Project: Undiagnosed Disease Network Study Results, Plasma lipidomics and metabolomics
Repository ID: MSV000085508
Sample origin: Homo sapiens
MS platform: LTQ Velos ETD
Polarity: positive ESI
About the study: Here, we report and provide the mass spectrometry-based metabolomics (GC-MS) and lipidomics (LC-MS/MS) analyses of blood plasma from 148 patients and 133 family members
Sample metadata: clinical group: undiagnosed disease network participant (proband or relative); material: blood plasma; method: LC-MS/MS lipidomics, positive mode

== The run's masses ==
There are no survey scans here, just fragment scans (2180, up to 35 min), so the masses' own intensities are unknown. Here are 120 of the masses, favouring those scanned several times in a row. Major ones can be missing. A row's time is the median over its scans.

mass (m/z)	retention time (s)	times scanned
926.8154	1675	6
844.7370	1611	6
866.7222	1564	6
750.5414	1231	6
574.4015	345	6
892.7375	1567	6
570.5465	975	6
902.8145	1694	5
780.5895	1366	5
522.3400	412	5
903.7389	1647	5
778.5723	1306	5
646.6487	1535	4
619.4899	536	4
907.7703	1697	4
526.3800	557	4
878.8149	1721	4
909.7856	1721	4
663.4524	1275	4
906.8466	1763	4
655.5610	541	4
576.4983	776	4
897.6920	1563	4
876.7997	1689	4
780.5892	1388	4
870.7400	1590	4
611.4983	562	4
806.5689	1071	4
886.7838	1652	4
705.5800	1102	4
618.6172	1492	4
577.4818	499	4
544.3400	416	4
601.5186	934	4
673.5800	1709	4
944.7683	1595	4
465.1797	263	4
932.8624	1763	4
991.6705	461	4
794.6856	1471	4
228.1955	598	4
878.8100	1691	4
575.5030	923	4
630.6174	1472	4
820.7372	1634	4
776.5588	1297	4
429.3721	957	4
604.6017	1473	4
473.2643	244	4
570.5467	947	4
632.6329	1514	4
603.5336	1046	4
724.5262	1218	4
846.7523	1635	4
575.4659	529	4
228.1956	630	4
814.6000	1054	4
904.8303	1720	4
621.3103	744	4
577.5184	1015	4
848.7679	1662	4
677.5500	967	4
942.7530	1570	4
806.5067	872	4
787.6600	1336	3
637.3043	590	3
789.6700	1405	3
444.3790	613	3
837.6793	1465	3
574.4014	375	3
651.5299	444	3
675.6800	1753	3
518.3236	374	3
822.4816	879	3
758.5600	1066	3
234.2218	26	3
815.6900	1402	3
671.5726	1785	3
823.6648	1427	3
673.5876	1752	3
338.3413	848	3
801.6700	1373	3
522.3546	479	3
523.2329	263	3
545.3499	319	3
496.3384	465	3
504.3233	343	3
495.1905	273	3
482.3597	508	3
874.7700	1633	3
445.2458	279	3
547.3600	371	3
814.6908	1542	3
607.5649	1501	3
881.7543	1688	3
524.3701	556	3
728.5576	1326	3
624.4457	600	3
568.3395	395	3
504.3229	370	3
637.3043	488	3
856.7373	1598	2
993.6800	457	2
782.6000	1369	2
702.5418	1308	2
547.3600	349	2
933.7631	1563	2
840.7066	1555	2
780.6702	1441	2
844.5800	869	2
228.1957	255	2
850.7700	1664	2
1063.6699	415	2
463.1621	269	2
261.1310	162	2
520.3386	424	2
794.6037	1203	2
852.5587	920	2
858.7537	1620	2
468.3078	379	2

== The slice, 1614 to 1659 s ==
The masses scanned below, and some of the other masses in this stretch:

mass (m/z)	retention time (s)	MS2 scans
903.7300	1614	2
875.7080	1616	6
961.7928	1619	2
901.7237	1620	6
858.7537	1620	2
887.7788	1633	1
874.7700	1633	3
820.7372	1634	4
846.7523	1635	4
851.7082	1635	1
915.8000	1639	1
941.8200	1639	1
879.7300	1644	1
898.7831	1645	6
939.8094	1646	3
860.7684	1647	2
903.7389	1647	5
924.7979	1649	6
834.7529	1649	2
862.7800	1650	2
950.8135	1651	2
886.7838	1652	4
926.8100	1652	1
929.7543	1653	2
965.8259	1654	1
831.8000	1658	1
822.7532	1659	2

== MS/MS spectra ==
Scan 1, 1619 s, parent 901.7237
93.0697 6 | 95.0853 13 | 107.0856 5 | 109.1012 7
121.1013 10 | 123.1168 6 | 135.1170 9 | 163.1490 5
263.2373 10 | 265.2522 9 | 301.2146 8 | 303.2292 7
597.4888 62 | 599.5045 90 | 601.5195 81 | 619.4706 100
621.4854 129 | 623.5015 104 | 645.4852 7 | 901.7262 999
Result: Ion C57H98NaO6+, likely [M+Na]+ of C57H98O6; structure open. Confidence 0.98. Likely class: Glycerolipids.
Annotated peaks: 901.7262 C57H98NaO6+ (precursor); 645.4852 C41H66NaO4+; 601.5195 C39H69O4+; 599.5045 C39H67O4+; 597.4888 C39H65O4+; 303.2292 C18H32NaO2+; 301.2146 C18H30NaO2+; 265.2522 C18H33O+; 263.2373 C18H31O+; 163.1490 C12H19+; 135.1170 C10H15+; 123.1168 C9H15+; 121.1013 C9H13+; 109.1012 C8H13+; 107.0856 C8H11+; 95.0853 C7H11+; 93.0697 C7H9+

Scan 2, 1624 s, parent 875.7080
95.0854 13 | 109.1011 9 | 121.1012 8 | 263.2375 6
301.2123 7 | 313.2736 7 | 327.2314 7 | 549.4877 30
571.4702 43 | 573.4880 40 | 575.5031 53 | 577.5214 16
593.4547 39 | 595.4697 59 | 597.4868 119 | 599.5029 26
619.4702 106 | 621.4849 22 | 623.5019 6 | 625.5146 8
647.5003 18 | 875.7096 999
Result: Ion C55H96NaO6+, likely [M+Na]+ of C55H96O6; structure open. Confidence 0.93. Likely class: Glycerolipids.
Annotated peaks: 875.7096 C55H96NaO6+ (precursor); 647.5003 C41H68NaO4+; 625.5146 C39H70NaO4+; 621.4849 C39H66NaO4+; 619.4702 C39H64NaO4+; 599.5029 C39H67O4+; 595.4697 C37H64NaO4+; 575.5031 C37H67O4+; 573.4880 C37H65O4+; 549.4877 C35H65O4+; 327.2314 C22H31O2+; 313.2736 C19H37O3+; 263.2375 C18H31O+; 121.1012 C9H13+; 109.1011 C8H13+; 95.0854 C7H11+

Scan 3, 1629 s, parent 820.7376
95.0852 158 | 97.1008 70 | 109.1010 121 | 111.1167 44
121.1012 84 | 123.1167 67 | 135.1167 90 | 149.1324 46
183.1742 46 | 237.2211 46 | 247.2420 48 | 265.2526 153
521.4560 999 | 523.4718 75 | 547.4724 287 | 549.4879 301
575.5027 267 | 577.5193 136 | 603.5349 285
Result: Lipid: TG 48:2 (C51H94O6, [M+NH4]+). Only the total of carbons and double bonds is known.
Annotated peaks: 603.5349 C39H71O4+; 577.5193 C37H69O4+; 575.5027 C37H67O4+; 549.4879 C35H65O4+; 547.4724 C35H63O4+; 523.4718 C33H63O4+; 521.4560 C33H61O4+; 265.2526 C18H33O+; 247.2420 C18H31+; 237.2211 C16H29O+; 183.1742 C12H23O+; 149.1324 C11H17+; 135.1167 C10H15+; 123.1167 C9H15+; 121.1012 C9H13+; 111.1167 C8H15+; 109.1010 C8H13+; 97.1008 C7H13+; 95.0852 C7H11+

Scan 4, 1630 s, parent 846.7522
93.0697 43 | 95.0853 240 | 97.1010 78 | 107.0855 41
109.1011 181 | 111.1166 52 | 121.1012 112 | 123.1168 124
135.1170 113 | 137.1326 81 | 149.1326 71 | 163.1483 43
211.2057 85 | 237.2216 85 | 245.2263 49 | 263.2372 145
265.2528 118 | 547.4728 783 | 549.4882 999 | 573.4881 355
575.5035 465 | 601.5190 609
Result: triacylglycerol; TG 50:3; C53H96O6; [M+NH4]+.
Annotated peaks: 601.5190 C39H69O4+; 575.5035 C37H67O4+; 573.4881 C37H65O4+; 549.4882 C35H65O4+; 547.4728 C35H63O4+; 265.2528 C18H33O+; 263.2372 C18H31O+; 245.2263 C18H29+; 237.2216 C16H29O+; 211.2057 C14H27O+; 163.1483 C12H19+; 149.1326 C11H17+; 137.1326 C10H17+; 135.1170 C10H15+; 123.1168 C9H15+; 121.1012 C9H13+; 111.1166 C8H15+; 109.1011 C8H13+; 107.0855 C8H11+; 97.1010 C7H13+; 95.0853 C7H11+; 93.0697 C7H9+

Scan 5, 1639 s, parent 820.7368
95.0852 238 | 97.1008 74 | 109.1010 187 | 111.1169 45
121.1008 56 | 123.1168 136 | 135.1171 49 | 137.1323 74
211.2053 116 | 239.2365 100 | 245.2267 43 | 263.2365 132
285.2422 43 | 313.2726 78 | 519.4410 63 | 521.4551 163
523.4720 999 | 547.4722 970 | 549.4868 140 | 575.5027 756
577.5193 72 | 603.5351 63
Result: Level 3: TG 48:2 | C51H94O6 | [M+NH4]+. Only the total of carbons and double bonds is known.
Annotated peaks: 603.5351 C39H71O4+; 577.5193 C37H69O4+; 575.5027 C37H67O4+; 549.4868 C35H65O4+; 547.4722 C35H63O4+; 523.4720 C33H63O4+; 521.4551 C33H61O4+; 519.4410 C33H59O4+; 313.2726 C19H37O3+; 285.2422 C17H33O3+; 263.2365 C18H31O+; 245.2267 C18H29+; 239.2365 C16H31O+; 211.2053 C14H27O+; 137.1323 C10H17+; 135.1171 C10H15+; 123.1168 C9H15+; 121.1008 C9H13+; 111.1169 C8H15+; 109.1010 C8H13+; 97.1008 C7H13+; 95.0852 C7H11+

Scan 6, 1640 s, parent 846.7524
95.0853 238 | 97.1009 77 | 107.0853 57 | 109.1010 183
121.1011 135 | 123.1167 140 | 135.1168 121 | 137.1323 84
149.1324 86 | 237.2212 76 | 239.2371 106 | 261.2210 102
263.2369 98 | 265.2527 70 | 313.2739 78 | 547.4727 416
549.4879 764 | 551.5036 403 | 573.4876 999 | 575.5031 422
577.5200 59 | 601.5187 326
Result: Level 3: TG 50:3 | C53H96O6 | [M+NH4]+.
Annotated peaks: 601.5187 C39H69O4+; 577.5200 C37H69O4+; 575.5031 C37H67O4+; 573.4876 C37H65O4+; 551.5036 C35H67O4+; 549.4879 C35H65O4+; 547.4727 C35H63O4+; 313.2739 C19H37O3+; 265.2527 C18H33O+; 263.2369 C18H31O+; 261.2210 C18H29O+; 239.2371 C16H31O+; 237.2212 C16H29O+; 149.1324 C11H17+; 137.1323 C10H17+; 135.1168 C10H15+; 123.1167 C9H15+; 121.1011 C9H13+; 109.1010 C8H13+; 107.0853 C8H11+; 97.1009 C7H13+; 95.0853 C7H11+

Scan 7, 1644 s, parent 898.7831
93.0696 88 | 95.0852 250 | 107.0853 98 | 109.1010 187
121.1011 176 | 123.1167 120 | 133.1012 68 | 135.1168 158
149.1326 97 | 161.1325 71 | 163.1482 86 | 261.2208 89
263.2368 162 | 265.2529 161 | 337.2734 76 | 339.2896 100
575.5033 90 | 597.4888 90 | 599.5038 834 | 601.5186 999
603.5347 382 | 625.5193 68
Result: triacylglycerol; TG 54:5; C57H100O6; [M+NH4]+. Only the total of carbons and double bonds is known.
Annotated peaks: 625.5193 C41H69O4+; 603.5347 C39H71O4+; 601.5186 C39H69O4+; 599.5038 C39H67O4+; 597.4888 C39H65O4+; 575.5033 C37H67O4+; 339.2896 C21H39O3+; 337.2734 C21H37O3+; 265.2529 C18H33O+; 263.2368 C18H31O+; 261.2208 C18H29O+; 163.1482 C12H19+; 161.1325 C12H17+; 149.1326 C11H17+; 135.1168 C10H15+; 133.1012 C10H13+; 123.1167 C9H15+; 121.1011 C9H13+; 109.1010 C8H13+; 107.0853 C8H11+; 95.0852 C7H11+; 93.0696 C7H9+

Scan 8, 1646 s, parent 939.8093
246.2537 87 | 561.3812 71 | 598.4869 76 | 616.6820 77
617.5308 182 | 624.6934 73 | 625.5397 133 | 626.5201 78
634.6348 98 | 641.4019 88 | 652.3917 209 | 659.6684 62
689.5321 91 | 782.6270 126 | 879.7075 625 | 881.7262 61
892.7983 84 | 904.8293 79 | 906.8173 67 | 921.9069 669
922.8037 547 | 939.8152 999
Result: Tentative composition C59H107N2O6+. This ion alone may not settle the call.

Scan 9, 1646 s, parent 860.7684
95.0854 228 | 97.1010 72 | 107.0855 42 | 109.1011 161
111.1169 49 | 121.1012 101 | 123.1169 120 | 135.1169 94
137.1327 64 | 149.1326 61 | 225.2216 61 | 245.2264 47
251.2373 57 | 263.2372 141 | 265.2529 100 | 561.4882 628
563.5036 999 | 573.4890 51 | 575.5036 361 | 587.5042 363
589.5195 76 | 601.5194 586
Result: triacylglycerol; TG 51:3; C54H98O6; [M+NH4]+.
Annotated peaks: 601.5194 C39H69O4+; 589.5195 C38H69O4+; 587.5042 C38H67O4+; 575.5036 C37H67O4+; 573.4890 C37H65O4+; 563.5036 C36H67O4+; 561.4882 C36H65O4+; 265.2529 C18H33O+; 263.2372 C18H31O+; 251.2373 C17H31O+; 245.2264 C18H29+; 225.2216 C15H29O+; 149.1326 C11H17+; 137.1327 C10H17+; 135.1169 C10H15+; 123.1169 C9H15+; 121.1012 C9H13+; 111.1169 C8H15+; 109.1011 C8H13+; 107.0855 C8H11+; 97.1010 C7H13+; 95.0854 C7H11+

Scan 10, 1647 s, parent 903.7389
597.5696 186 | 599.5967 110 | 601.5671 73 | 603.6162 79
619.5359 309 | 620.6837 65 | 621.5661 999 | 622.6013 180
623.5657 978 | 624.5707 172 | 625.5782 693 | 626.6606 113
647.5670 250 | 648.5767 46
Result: Appears at about the same time as scan 7, and together they fit one molecule, C57H100O6, as [M+NH4]+ there and [M+Na]+ here. So this ion is probably C57H100NaO6+.

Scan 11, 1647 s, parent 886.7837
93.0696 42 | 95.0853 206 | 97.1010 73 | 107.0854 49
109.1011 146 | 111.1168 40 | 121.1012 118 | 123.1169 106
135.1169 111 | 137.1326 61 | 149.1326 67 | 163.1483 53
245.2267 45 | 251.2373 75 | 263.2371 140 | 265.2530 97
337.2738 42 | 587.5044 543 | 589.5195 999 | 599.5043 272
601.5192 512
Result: [M+NH4]+ of TG 53:4, C56H100O6 (rule-based lipid annotation). Only the total of carbons and double bonds is known.
Annotated peaks: 601.5192 C39H69O4+; 599.5043 C39H67O4+; 589.5195 C38H69O4+; 587.5044 C38H67O4+; 337.2738 C21H37O3+; 265.2530 C18H33O+; 263.2371 C18H31O+; 251.2373 C17H31O+; 245.2267 C18H29+; 163.1483 C12H19+; 149.1326 C11H17+; 137.1326 C10H17+; 135.1169 C10H15+; 123.1169 C9H15+; 121.1012 C9H13+; 111.1168 C8H15+; 109.1011 C8H13+; 107.0854 C8H11+; 97.1010 C7H13+; 95.0853 C7H11+; 93.0696 C7H9+

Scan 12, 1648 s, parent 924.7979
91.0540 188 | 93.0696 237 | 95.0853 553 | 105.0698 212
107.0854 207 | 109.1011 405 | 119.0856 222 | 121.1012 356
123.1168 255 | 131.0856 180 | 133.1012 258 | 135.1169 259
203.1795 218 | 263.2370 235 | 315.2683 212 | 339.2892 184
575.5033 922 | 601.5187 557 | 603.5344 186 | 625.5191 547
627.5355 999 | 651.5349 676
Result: triacylglycerol; TG 56:6; C59H102O6; [M+NH4]+. Only the total of carbons and double bonds is known.
Annotated peaks: 651.5349 C43H71O4+; 627.5355 C41H71O4+; 625.5191 C41H69O4+; 603.5344 C39H71O4+; 601.5187 C39H69O4+; 575.5033 C37H67O4+; 339.2892 C21H39O3+; 315.2683 C22H35O+; 263.2370 C18H31O+; 203.1795 C15H23+; 135.1169 C10H15+; 133.1012 C10H13+; 131.0856 C10H11+; 123.1168 C9H15+; 121.1012 C9H13+; 119.0856 C9H11+; 109.1011 C8H13+; 107.0854 C8H11+; 105.0698 C8H9+; 95.0853 C7H11+; 93.0696 C7H9+; 91.0540 C7H7+

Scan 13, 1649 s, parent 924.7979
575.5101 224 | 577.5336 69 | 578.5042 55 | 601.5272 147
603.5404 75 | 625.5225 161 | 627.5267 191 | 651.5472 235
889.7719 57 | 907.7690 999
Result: Composition C59H106NO6+; not identified further. A better scan would help confirm this.

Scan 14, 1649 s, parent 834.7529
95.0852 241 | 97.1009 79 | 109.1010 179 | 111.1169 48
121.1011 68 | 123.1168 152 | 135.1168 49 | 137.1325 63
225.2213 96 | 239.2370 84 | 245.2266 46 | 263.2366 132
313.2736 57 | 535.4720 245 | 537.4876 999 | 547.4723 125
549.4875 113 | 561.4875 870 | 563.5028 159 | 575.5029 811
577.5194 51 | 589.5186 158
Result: Level 3: TG 49:2 | C52H96O6 | [M+NH4]+. Only the total of carbons and double bonds is known.
Annotated peaks: 589.5186 C38H69O4+; 577.5194 C37H69O4+; 575.5029 C37H67O4+; 563.5028 C36H67O4+; 561.4875 C36H65O4+; 549.4875 C35H65O4+; 547.4723 C35H63O4+; 537.4876 C34H65O4+; 535.4720 C34H63O4+; 313.2736 C19H37O3+; 263.2366 C18H31O+; 245.2266 C18H29+; 239.2370 C16H31O+; 225.2213 C15H29O+; 137.1325 C10H17+; 135.1168 C10H15+; 123.1168 C9H15+; 121.1011 C9H13+; 111.1169 C8H15+; 109.1010 C8H13+; 97.1009 C7H13+; 95.0852 C7H11+

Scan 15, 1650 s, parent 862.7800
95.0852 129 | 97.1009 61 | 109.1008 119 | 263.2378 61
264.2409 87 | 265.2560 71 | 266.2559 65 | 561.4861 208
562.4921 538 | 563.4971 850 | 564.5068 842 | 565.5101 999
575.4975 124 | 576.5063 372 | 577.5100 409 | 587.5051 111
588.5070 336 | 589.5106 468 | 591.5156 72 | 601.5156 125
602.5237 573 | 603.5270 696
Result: By mass alone: 109.1008 C8H13+, 97.1009 C7H13+, 95.0852 C7H11+. No formula scored well. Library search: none.

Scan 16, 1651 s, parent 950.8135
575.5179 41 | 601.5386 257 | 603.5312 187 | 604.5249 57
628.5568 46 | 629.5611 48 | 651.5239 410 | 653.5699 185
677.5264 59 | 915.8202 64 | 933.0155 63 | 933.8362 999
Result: Tentative composition C61H108NO6+.

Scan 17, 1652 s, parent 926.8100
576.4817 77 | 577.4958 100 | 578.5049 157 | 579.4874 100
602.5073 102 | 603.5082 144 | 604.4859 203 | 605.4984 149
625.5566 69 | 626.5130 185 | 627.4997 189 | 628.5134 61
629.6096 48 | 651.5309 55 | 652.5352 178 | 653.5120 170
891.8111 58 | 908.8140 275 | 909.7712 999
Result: Tentative composition C59H106NO6+. The selected precursor is its M+2 isotope peak.

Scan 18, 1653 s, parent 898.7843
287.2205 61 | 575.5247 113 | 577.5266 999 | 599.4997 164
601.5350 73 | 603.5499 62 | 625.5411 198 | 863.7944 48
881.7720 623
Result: Tentative composition C57H104NO6+.

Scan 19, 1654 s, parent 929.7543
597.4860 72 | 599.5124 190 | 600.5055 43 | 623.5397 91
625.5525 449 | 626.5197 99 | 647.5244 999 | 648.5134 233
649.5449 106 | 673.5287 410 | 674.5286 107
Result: Appears at about the same time as scan 12, and the two masses fit one molecule, C59H102O6, as [M+NH4]+ there and [M+Na]+ here. That would make the ion C59H102NaO6+.
Annotated peaks: 647.5244 C40H71O6+; 625.5525 C40H74NaO3+; 623.5397 C42H71O3+

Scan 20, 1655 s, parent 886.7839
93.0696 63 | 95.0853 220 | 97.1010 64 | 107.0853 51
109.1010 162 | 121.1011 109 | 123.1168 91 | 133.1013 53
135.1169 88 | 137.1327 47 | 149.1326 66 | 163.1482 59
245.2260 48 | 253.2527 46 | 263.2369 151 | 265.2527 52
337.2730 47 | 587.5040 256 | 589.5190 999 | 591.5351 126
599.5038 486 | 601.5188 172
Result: Lipid: TG 53:4 (C56H100O6, [M+NH4]+). Sum composition; the individual chains are not resolved.
Annotated peaks: 601.5188 C39H69O4+; 599.5038 C39H67O4+; 591.5351 C38H71O4+; 589.5190 C38H69O4+; 587.5040 C38H67O4+; 337.2730 C21H37O3+; 265.2527 C18H33O+; 263.2369 C18H31O+; 253.2527 C17H33O+; 245.2260 C18H29+; 163.1482 C12H19+; 149.1326 C11H17+; 137.1327 C10H17+; 135.1169 C10H15+; 133.1013 C10H13+; 123.1168 C9H15+; 121.1011 C9H13+; 109.1010 C8H13+; 107.0853 C8H11+; 97.1010 C7H13+; 95.0853 C7H11+; 93.0696 C7H9+

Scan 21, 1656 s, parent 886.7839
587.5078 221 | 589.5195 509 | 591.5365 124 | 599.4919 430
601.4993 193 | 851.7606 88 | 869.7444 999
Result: Tentative composition C56H104NO6+. A better scan would help confirm this.

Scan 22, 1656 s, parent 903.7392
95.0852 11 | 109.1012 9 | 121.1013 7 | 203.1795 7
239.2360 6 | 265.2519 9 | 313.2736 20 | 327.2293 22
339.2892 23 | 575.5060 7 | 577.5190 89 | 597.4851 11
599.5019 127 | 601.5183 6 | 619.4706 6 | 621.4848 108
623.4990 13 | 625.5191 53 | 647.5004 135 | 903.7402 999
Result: Elutes with scan 7, and the two masses fit one molecule, C57H100O6, as [M+NH4]+ there and [M+Na]+ here. So this ion is probably C57H100NaO6+.
Annotated peaks: 903.7402 C57H100NaO6+ (precursor); 647.5004 C41H68NaO4+; 625.5191 C41H69O4+; 623.4990 C39H68NaO4+; 621.4848 C39H66NaO4+; 619.4706 C39H64NaO4+; 597.4851 C37H66NaO4+; 577.5190 C37H69O4+; 339.2892 C21H39O3+; 327.2293 C20H32NaO2+; 313.2736 C19H37O3+; 265.2519 C18H33O+; 239.2360 C16H31O+; 203.1795 C15H23+; 121.1013 C9H13+; 109.1012 C8H13+; 95.0852 C7H11+

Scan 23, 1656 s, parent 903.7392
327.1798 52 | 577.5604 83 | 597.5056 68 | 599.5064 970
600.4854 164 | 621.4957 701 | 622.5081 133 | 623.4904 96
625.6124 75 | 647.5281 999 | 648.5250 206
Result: Comes out with scan 7, and the two masses fit one molecule, C57H100O6, as [M+NH4]+ there and [M+Na]+ here. That would make the ion C57H100NaO6+.

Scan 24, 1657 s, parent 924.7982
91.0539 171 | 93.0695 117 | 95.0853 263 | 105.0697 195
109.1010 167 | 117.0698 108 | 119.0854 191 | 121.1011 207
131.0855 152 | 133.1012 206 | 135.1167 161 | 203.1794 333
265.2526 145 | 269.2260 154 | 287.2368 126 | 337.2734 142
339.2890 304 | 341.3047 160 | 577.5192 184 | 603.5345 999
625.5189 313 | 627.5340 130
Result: Level 3: TG 56:6 | C59H102O6 | [M+NH4]+. Sum composition; the individual chains are not resolved.
Annotated peaks: 627.5340 C41H71O4+; 625.5189 C41H69O4+; 603.5345 C39H71O4+; 577.5192 C37H69O4+; 341.3047 C21H41O3+; 339.2890 C21H39O3+; 337.2734 C21H37O3+; 287.2368 C20H31O+; 269.2260 C20H29+; 265.2526 C18H33O+; 203.1794 C15H23+; 135.1167 C10H15+; 133.1012 C10H13+; 131.0855 C10H11+; 121.1011 C9H13+; 119.0854 C9H11+; 117.0698 C9H9+; 109.1010 C8H13+; 105.0697 C8H9+; 95.0853 C7H11+; 93.0695 C7H9+; 91.0539 C7H7+

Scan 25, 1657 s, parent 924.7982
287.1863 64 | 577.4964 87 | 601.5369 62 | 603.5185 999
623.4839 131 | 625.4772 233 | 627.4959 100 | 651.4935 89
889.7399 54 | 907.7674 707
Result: Composition C59H106NO6+; not identified further. A better scan would help confirm this.

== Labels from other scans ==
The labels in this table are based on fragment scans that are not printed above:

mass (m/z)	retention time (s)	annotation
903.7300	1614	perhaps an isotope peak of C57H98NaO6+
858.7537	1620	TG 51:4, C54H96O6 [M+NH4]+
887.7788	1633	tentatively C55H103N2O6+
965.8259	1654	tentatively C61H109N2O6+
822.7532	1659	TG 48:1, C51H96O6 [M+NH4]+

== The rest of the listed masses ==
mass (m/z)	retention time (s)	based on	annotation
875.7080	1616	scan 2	probably C55H96O6 [M+Na]+
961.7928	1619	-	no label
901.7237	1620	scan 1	probably C57H98O6 [M+Na]+
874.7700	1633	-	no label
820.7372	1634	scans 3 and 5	TG 48:2, C51H94O6 [M+NH4]+
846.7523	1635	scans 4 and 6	TG 50:3, C53H96O6 [M+NH4]+
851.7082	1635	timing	probably [M+Na]+ of the molecule that gives 846.7523 (TG 50:3)
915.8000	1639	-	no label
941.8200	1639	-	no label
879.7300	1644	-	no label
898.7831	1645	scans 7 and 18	TG 54:5, C57H100O6 [M+NH4]+
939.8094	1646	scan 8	tentatively C59H107N2O6+
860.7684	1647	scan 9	TG 51:3, C54H98O6 [M+NH4]+
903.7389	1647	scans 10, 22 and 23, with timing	probably [M+Na]+ of the molecule that gives 898.7831 (TG 54:5)
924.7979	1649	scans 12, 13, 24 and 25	TG 56:6, C59H102O6 [M+NH4]+
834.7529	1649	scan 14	TG 49:2, C52H96O6 [M+NH4]+
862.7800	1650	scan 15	no label
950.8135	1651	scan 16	tentatively C61H108NO6+
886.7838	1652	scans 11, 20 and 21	TG 53:4, C56H100O6 [M+NH4]+
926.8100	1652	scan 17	perhaps an isotope peak of C59H106NO6+
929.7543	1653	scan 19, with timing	probably [M+Na]+ of the molecule that gives 924.7979 (TG 56:6)
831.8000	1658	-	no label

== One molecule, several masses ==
- At 1635 s, 2 masses probably come from one molecule, TG 50:3 (C53H96O6): 846.7523 [M+NH4]+ and 851.7082 [M+Na]+.
- At 1645 s, 2 masses probably come from one molecule, TG 54:5 (C57H100O6): 898.7831 [M+NH4]+ and 903.7389 [M+Na]+.
- At 1649 s, 2 masses probably come from one molecule, TG 56:6 (C59H102O6): 924.7979 [M+NH4]+ and 929.7543 [M+Na]+.